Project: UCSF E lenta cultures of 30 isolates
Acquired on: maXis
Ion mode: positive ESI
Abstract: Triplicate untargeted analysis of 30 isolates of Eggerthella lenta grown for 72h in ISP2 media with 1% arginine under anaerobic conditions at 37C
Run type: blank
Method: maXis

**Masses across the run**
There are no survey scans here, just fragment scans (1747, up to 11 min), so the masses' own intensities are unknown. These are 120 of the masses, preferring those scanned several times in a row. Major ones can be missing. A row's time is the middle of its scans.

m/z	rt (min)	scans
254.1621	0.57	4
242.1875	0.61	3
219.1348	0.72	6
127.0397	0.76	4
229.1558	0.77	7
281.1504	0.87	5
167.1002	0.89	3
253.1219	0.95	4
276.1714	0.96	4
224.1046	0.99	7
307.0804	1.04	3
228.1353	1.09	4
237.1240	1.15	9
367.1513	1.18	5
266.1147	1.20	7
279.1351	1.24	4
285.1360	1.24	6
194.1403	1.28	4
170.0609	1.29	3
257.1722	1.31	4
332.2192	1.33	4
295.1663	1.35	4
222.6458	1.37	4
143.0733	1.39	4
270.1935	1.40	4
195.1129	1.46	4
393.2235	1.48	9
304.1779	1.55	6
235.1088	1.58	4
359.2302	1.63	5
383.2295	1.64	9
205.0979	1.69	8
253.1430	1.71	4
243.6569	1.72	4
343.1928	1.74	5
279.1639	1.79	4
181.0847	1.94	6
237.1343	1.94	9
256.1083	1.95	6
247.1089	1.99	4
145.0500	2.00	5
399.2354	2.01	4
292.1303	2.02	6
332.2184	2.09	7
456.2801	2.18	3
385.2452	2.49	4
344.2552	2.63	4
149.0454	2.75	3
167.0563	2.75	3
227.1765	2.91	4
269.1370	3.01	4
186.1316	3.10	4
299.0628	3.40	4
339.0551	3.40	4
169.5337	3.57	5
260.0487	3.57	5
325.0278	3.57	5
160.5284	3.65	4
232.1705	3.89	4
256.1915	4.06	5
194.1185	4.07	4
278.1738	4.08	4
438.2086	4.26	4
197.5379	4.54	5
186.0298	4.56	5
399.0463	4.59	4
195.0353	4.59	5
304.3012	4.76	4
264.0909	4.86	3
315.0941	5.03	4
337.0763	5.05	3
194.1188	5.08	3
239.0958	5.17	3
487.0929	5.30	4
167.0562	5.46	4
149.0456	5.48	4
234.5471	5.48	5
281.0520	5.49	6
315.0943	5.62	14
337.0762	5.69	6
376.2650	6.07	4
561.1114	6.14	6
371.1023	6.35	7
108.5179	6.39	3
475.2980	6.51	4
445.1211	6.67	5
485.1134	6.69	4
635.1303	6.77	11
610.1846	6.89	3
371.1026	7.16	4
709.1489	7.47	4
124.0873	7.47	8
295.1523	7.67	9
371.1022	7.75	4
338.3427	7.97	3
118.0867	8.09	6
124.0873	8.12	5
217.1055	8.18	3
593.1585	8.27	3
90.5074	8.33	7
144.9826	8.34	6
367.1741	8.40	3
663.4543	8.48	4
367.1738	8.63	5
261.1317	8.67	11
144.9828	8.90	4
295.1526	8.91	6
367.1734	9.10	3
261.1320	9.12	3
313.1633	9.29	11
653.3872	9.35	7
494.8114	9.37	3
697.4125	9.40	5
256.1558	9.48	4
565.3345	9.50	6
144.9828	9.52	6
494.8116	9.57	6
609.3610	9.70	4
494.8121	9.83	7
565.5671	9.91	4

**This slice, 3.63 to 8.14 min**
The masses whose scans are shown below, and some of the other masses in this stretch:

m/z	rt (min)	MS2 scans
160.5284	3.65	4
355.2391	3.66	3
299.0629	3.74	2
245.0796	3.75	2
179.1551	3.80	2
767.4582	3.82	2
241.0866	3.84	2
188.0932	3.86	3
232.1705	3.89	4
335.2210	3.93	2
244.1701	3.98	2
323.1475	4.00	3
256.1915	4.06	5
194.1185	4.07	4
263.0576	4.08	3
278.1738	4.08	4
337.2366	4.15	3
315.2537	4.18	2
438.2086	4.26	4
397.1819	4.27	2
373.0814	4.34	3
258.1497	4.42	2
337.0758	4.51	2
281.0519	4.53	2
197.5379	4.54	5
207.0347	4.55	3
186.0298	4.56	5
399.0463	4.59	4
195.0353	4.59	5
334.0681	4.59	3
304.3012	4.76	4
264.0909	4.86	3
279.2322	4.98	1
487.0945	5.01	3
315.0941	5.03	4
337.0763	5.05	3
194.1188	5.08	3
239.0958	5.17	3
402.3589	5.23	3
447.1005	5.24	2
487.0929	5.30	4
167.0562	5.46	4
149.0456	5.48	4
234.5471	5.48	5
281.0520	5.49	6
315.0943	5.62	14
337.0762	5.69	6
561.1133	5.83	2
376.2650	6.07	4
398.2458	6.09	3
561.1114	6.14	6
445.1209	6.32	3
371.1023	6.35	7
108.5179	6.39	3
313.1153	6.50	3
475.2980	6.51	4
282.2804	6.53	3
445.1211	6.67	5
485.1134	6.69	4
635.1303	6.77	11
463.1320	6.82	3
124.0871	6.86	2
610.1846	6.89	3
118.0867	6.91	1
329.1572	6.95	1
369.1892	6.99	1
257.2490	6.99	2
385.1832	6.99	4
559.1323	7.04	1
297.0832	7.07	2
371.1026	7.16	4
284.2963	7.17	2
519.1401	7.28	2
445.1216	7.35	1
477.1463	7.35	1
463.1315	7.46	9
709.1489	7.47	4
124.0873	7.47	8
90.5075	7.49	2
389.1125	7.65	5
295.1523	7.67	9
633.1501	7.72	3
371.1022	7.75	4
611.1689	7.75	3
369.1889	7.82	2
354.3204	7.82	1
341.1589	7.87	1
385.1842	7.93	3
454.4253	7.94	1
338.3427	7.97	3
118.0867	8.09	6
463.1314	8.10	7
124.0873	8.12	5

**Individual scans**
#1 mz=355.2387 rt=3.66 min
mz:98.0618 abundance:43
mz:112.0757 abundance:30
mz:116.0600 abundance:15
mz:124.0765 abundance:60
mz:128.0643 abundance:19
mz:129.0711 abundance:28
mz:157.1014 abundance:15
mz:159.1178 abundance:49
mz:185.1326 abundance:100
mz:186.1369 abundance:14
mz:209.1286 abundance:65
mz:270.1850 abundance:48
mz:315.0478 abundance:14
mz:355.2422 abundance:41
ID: The ion is C22H31N2O2+.
Peak formulas, by exact mass: 355.2422 = precursor; 270.1850 = C18H24NO+ (loss of C4H7NO); 209.1286 = C11H17N2O2+; 185.1326 = C14H17+; 159.1178 = C12H15+; 157.1014 = C12H13+; 129.0711 = C10H9+; 124.0765 = C7H10NO+; 112.0757 = C6H10NO+

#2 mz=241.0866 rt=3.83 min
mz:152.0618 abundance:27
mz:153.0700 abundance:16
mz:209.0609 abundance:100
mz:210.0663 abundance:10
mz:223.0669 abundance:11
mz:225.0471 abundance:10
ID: Ion C15H13O3+, likely [M+H]+ of C15H12O3; structure open.
Structure candidates for C15H12O3 [M+H]+, most likely first: Methyl 2-benzoylbenzoate, COC(=O)c1ccccc1C(=O)c1ccccc1 (0.37); something else (0.63)
Peak formulas, by exact mass: 209.0609 = C14H9O2+ (loss of CH4O); 153.0700 = C12H9+ (loss of C3H4O3); 152.0618 = C12H8+•

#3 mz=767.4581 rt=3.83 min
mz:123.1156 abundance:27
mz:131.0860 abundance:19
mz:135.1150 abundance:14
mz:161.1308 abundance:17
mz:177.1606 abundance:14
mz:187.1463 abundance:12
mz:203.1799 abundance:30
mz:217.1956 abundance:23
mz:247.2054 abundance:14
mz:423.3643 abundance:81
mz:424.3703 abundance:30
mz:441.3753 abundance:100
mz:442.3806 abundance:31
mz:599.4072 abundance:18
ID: The ion is C41H67O13+.
Peak formulas, by exact mass: 599.4072 = C40H55O4+; 441.3753 = C30H49O2+; 423.3643 = C30H47O+; 247.2054 = C17H27O+; 217.1956 = C16H25+; 203.1799 = C15H23+; 131.0860 = C10H11+

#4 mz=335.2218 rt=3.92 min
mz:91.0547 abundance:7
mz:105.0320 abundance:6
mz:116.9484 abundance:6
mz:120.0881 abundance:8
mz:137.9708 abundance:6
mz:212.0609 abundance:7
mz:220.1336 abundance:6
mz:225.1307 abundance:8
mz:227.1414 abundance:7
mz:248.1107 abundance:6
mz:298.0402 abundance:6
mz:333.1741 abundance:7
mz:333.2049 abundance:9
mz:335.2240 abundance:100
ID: Best ion formula, uncertain: C20H31O4+.

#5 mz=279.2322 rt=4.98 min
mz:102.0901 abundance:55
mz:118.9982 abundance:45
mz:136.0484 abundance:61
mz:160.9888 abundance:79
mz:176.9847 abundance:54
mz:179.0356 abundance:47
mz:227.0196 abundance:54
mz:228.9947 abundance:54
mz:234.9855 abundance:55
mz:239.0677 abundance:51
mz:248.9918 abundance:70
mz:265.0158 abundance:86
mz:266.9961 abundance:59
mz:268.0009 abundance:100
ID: Best ion formula, uncertain: C18H31O2+. Much of the strong signal is not assigned to this ion.

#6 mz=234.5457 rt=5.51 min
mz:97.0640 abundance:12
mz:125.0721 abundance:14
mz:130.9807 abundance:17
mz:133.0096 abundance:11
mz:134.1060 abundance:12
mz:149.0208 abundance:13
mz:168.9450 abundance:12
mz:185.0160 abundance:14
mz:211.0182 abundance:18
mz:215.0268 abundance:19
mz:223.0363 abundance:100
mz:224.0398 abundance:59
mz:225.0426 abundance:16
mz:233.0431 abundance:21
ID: No annotation.

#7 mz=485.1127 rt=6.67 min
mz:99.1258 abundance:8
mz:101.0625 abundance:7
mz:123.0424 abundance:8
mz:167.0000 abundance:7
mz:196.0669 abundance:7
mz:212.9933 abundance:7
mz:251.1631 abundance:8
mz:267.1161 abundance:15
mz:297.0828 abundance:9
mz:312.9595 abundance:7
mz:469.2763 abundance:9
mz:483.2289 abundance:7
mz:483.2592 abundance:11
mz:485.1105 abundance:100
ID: The ion is C23H21F3N2NaO3S+. Another ion of the same compound would help confirm this.

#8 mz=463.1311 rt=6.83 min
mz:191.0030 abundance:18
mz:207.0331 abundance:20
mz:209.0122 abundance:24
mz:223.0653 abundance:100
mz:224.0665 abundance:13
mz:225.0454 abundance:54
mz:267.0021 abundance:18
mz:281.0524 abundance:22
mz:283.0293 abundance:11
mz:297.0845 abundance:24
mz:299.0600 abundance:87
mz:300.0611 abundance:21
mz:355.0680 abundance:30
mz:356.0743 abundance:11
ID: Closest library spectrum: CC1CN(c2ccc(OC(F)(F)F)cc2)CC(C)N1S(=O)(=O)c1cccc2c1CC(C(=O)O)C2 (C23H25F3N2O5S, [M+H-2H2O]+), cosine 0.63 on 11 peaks; too weak to name it.

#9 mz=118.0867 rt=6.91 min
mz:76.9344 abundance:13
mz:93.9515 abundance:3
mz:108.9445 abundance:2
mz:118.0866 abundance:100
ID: The ion is C5H12NO2+.

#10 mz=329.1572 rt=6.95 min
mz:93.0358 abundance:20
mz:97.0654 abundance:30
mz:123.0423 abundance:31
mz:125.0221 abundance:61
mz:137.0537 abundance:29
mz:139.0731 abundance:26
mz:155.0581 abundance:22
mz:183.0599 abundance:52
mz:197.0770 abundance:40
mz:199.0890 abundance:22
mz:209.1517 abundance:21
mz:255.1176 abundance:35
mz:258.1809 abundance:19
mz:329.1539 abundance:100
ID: Fragments with one fitting formula: 97.0654 C6H9O+.

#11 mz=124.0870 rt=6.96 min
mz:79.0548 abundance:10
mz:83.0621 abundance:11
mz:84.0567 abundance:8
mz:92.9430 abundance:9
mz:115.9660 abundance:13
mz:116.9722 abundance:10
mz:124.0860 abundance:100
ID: The ion is C6H10N3+. This scan alone may not settle the call.

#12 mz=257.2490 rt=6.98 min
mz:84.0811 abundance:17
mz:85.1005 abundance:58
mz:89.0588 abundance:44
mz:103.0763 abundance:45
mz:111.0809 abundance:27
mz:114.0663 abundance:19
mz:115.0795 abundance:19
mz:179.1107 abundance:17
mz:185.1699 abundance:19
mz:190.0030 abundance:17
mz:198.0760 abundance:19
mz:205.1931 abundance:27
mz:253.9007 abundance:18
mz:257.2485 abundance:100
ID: Fragments with one fitting formula: 103.0763 C5H11O2+.

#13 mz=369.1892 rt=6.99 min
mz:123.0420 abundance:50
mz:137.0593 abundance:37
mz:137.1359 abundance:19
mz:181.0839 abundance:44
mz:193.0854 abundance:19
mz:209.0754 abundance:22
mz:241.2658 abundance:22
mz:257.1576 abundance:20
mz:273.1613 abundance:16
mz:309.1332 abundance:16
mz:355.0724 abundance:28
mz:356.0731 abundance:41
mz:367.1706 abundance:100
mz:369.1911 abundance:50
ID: Best ion formula, uncertain: C19H29O7+. The call may need more than this one scan. Much of the strong signal is not assigned to this ion.

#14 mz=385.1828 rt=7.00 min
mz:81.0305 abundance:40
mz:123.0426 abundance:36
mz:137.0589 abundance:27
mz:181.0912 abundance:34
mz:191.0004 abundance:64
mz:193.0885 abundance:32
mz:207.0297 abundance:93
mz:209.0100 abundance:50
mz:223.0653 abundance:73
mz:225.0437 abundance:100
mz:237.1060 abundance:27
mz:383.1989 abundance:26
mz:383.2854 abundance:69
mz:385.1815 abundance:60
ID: Reads as siloxane background ion. This scan alone may not settle the call.

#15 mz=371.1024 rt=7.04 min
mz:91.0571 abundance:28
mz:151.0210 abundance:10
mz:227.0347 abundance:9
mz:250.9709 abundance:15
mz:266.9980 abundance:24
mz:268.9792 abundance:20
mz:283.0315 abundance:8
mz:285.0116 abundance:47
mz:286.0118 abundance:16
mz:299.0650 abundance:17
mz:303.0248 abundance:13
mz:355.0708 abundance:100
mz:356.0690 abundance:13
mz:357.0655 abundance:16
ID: Reads as siloxane background ion.

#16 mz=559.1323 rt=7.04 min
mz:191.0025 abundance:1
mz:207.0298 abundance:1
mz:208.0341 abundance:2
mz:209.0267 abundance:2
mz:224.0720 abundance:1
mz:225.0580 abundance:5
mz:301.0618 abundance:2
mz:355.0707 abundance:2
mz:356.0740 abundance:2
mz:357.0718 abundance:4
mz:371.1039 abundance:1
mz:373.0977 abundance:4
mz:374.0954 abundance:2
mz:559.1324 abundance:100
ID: No confident match or formula.

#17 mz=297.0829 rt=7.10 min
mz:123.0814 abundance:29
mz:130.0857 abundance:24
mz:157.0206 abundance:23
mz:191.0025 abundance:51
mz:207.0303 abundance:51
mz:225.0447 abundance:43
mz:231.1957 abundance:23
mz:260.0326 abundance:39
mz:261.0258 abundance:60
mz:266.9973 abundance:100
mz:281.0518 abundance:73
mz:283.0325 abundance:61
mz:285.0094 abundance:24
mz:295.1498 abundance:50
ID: Reads as siloxane background ion.

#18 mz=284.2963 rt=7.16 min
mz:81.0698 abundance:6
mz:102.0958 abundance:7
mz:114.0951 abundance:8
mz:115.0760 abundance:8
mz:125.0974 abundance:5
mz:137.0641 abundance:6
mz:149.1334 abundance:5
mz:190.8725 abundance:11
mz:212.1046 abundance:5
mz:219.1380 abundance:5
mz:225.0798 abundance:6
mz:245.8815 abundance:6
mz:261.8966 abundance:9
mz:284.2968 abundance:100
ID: Best ion formula, uncertain: C18H38NO+. This scan alone may not settle the call.

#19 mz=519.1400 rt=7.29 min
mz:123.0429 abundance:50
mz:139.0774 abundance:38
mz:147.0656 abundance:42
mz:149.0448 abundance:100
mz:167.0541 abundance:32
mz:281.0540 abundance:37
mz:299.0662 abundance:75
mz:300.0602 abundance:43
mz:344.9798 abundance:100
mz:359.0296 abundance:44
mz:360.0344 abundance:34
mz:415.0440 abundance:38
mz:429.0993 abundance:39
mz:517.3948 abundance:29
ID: Reads as siloxane background ion. This scan alone may not settle the call.

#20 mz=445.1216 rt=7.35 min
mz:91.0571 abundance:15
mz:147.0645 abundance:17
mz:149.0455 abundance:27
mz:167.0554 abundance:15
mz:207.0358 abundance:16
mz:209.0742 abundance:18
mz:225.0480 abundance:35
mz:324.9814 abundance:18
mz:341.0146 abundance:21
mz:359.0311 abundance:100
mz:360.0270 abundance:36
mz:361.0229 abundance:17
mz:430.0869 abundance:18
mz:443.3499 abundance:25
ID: Best ion formula, uncertain: C20H26KN2O5S+. This scan alone may not settle the call.

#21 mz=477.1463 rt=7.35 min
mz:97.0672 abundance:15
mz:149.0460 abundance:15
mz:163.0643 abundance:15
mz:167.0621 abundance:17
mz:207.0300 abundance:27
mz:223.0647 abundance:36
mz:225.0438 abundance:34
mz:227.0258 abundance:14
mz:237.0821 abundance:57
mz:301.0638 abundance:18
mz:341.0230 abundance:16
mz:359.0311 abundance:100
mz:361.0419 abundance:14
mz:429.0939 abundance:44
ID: Reads as siloxane background ion. This scan alone may not settle the call.

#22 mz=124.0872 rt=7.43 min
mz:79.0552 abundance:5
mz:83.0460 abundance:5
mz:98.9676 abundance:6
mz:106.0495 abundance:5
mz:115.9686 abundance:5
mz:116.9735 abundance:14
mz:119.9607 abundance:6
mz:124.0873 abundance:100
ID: Ion C6H10N3+, likely [M+H]+ of C6H9N3; structure open.

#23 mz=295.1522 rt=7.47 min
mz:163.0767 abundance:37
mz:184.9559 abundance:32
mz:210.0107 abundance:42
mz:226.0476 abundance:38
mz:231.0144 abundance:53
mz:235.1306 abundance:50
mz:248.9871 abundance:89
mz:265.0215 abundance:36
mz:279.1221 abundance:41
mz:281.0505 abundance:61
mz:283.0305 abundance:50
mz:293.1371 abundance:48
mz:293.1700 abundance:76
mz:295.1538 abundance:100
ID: Mass differences fit C2H4O2 to 235.1306.

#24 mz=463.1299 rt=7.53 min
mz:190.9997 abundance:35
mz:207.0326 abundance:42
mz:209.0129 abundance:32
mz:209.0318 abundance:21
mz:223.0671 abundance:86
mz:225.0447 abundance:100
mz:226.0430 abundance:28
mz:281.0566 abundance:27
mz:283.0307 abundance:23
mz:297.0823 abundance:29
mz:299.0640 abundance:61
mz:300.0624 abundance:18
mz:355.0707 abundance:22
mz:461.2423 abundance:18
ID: Reads as siloxane background ion.

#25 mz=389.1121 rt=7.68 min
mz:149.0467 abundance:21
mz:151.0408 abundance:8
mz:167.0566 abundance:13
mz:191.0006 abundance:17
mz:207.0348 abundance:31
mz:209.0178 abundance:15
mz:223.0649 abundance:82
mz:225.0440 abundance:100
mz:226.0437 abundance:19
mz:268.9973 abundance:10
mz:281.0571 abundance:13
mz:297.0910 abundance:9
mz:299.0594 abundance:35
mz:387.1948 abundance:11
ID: Reads as siloxane background ion.

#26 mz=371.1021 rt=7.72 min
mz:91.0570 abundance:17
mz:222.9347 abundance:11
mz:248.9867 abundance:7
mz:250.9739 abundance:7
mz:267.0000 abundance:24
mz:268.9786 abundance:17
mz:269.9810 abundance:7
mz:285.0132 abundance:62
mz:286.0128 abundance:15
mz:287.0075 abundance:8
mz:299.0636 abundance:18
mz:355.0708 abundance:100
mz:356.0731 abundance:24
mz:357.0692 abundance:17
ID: Reads as siloxane background ion.

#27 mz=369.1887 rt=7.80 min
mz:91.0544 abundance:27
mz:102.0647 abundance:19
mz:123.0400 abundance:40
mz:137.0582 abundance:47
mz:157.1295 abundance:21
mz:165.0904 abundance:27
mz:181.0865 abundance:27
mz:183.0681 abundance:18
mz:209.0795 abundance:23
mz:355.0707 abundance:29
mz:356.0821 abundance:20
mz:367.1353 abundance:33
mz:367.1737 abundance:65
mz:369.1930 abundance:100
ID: Fragments with one fitting formula: 91.0544 C7H7+.

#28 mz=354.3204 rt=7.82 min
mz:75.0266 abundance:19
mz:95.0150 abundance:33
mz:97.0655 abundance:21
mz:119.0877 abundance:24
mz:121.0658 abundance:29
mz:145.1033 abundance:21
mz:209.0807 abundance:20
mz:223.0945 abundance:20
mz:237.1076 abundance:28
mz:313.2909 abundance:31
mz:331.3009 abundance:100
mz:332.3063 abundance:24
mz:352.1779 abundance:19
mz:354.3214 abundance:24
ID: Fragments with one fitting formula: 121.0658 C8H9O+, 97.0655 C6H9O+.

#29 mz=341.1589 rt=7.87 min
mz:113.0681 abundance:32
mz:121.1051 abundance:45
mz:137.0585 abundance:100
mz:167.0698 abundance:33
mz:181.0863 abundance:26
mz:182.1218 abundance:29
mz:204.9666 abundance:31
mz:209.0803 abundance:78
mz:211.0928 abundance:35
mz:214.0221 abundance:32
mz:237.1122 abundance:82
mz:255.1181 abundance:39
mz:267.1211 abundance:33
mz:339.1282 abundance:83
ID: Unknown.

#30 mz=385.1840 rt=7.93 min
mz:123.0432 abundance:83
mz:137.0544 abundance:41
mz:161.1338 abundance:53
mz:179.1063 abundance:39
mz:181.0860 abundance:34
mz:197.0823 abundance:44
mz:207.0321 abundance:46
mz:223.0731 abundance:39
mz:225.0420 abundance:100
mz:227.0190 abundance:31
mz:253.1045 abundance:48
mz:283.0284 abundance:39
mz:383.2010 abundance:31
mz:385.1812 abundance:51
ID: Fragments with one fitting formula: 161.1338 C12H17+.

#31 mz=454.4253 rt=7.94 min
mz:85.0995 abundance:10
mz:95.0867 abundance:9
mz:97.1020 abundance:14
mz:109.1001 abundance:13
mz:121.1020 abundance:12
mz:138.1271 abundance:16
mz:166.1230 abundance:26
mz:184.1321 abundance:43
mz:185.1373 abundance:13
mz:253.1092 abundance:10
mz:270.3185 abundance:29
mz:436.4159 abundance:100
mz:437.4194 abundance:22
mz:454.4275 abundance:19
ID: The ion is C28H56NO3+.
Peak formulas, by exact mass: 454.4275 = precursor; 436.4159 = C28H54NO2+ (loss of H2O); 166.1230 = C10H16NO+; 138.1271 = C9H16N+; 121.1020 = C9H13+; 97.1020 = C7H13+; 95.0867 = C7H11+

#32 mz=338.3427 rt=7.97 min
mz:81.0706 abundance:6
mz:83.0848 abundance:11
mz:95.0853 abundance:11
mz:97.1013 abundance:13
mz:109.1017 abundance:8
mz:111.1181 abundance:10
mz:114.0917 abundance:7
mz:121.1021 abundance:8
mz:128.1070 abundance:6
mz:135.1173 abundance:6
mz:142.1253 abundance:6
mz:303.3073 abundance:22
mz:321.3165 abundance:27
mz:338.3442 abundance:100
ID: Lipid FA 22:1 amide (C22H43NO, [M+H]+), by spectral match. Double-bond position and branching are not determined.
Peak formulas, by exact mass: 338.3442 = precursor; 321.3165 = C22H41O+ (loss of NH3); 135.1173 = C10H15+; 128.1070 = C7H14NO+; 121.1021 = C9H13+; 114.0917 = C6H12NO+; 111.1181 = C8H15+; 109.1017 = C8H13+; 97.1013 = C7H13+; 95.0853 = C7H11+; 83.0848 = C6H11+; 81.0706 = C6H9+

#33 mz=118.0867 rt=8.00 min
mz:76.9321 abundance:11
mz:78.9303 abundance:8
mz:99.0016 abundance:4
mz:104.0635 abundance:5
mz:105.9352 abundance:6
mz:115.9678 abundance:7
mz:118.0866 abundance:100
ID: Best ion formula, uncertain: C5H12NO2+.

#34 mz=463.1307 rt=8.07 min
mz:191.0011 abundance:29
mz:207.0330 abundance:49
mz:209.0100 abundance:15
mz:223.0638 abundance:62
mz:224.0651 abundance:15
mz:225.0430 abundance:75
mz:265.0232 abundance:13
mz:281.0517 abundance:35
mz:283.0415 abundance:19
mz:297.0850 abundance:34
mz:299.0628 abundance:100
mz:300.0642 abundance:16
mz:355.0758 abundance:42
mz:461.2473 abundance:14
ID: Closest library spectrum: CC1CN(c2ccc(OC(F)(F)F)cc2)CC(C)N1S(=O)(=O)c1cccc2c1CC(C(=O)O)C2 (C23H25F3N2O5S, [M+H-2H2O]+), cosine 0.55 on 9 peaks; too weak to name it.

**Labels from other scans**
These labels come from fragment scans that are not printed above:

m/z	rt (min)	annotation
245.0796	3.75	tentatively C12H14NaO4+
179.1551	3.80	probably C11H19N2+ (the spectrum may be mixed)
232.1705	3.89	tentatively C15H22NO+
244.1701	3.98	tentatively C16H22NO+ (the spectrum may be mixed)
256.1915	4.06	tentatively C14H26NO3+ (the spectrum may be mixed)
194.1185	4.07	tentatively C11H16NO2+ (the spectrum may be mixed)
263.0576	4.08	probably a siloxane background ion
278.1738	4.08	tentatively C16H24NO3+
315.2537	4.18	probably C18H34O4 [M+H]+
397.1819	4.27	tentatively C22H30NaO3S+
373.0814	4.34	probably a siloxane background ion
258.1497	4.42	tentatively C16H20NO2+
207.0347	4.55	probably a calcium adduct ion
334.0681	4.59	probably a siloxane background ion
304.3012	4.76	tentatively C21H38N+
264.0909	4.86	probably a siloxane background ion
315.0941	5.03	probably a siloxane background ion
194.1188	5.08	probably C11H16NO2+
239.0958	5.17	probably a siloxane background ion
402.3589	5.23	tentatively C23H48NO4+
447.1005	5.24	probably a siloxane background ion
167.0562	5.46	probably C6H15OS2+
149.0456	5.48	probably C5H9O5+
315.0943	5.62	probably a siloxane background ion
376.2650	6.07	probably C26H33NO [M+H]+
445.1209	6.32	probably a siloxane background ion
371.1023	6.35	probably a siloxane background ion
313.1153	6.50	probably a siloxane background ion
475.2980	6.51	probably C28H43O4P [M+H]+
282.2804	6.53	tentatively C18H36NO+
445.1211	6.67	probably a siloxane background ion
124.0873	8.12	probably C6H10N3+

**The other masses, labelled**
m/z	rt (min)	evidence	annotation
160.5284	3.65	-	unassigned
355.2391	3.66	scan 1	C22H31N2O2+
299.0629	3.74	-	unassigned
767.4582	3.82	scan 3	C41H67O13+
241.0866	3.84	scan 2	probably C15H12O3 [M+H]+
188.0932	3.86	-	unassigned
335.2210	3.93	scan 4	tentatively C20H31O4+
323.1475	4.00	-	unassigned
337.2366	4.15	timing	probably [M+Na]+ of the molecule that gives 315.2537 (C18H34O4)
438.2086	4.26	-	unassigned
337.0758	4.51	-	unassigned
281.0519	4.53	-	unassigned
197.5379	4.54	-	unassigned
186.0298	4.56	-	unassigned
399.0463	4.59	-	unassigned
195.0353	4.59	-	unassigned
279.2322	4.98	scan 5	tentatively C18H31O2+ (the spectrum may be mixed)
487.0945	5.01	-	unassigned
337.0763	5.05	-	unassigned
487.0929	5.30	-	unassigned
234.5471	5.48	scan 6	unassigned
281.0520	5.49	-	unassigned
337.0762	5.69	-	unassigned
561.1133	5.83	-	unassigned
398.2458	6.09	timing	probably [M+Na]+ of the molecule that gives 376.2650 (C26H33NO)
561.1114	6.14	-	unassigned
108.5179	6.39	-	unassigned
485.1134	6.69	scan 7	probably C23H21F3N2NaO3S+
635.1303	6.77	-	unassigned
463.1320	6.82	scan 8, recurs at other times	unassigned (perhaps background, or a peak's tail)
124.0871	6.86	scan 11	probably C6H10N3+
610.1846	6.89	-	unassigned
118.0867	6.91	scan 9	probably C5H12NO2+
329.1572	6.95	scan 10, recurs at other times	unassigned (perhaps background, or a peak's tail)
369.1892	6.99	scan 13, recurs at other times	tentatively C19H29O7+ (the spectrum may be mixed) (perhaps background, or a peak's tail)
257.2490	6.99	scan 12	unassigned
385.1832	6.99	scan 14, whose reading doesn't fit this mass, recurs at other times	unassigned (perhaps background, or a peak's tail)
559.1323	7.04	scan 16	unassigned
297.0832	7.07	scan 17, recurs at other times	probably a siloxane background ion (perhaps background, or a peak's tail)
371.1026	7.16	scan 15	probably a siloxane background ion
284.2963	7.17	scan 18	tentatively C18H38NO+
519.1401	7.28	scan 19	probably a siloxane background ion
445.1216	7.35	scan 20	tentatively C20H26KN2O5S+
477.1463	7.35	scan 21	probably a siloxane background ion
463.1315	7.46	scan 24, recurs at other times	probably a siloxane background ion (perhaps background, or a peak's tail)
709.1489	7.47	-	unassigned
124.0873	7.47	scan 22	probably C6H9N3 [M+H]+
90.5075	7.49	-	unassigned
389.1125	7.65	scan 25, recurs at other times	probably a siloxane background ion (perhaps background, or a peak's tail)
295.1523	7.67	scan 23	unassigned
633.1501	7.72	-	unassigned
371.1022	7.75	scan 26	probably a siloxane background ion
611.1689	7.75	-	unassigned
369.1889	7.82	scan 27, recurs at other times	unassigned (perhaps background, or a peak's tail)
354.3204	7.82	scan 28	unassigned
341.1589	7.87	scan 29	unassigned
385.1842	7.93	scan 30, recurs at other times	unassigned (perhaps background, or a peak's tail)
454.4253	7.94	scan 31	C28H56NO3+
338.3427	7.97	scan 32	putatively FA 22:1 amide, C22H43NO [M+H]+, usually a lab contaminant
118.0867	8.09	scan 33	tentatively C5H12NO2+
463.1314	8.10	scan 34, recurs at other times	unassigned (perhaps background, or a peak's tail)

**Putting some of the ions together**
- At 4.18 min, 2 masses probably come from one molecule, C18H34O4: 315.2537 [M+H]+ and 337.2366 [M+Na]+.
- At 6.07 min, 2 masses probably come from one molecule, C26H33NO: 376.2650 [M+H]+ and 398.2458 [M+Na]+.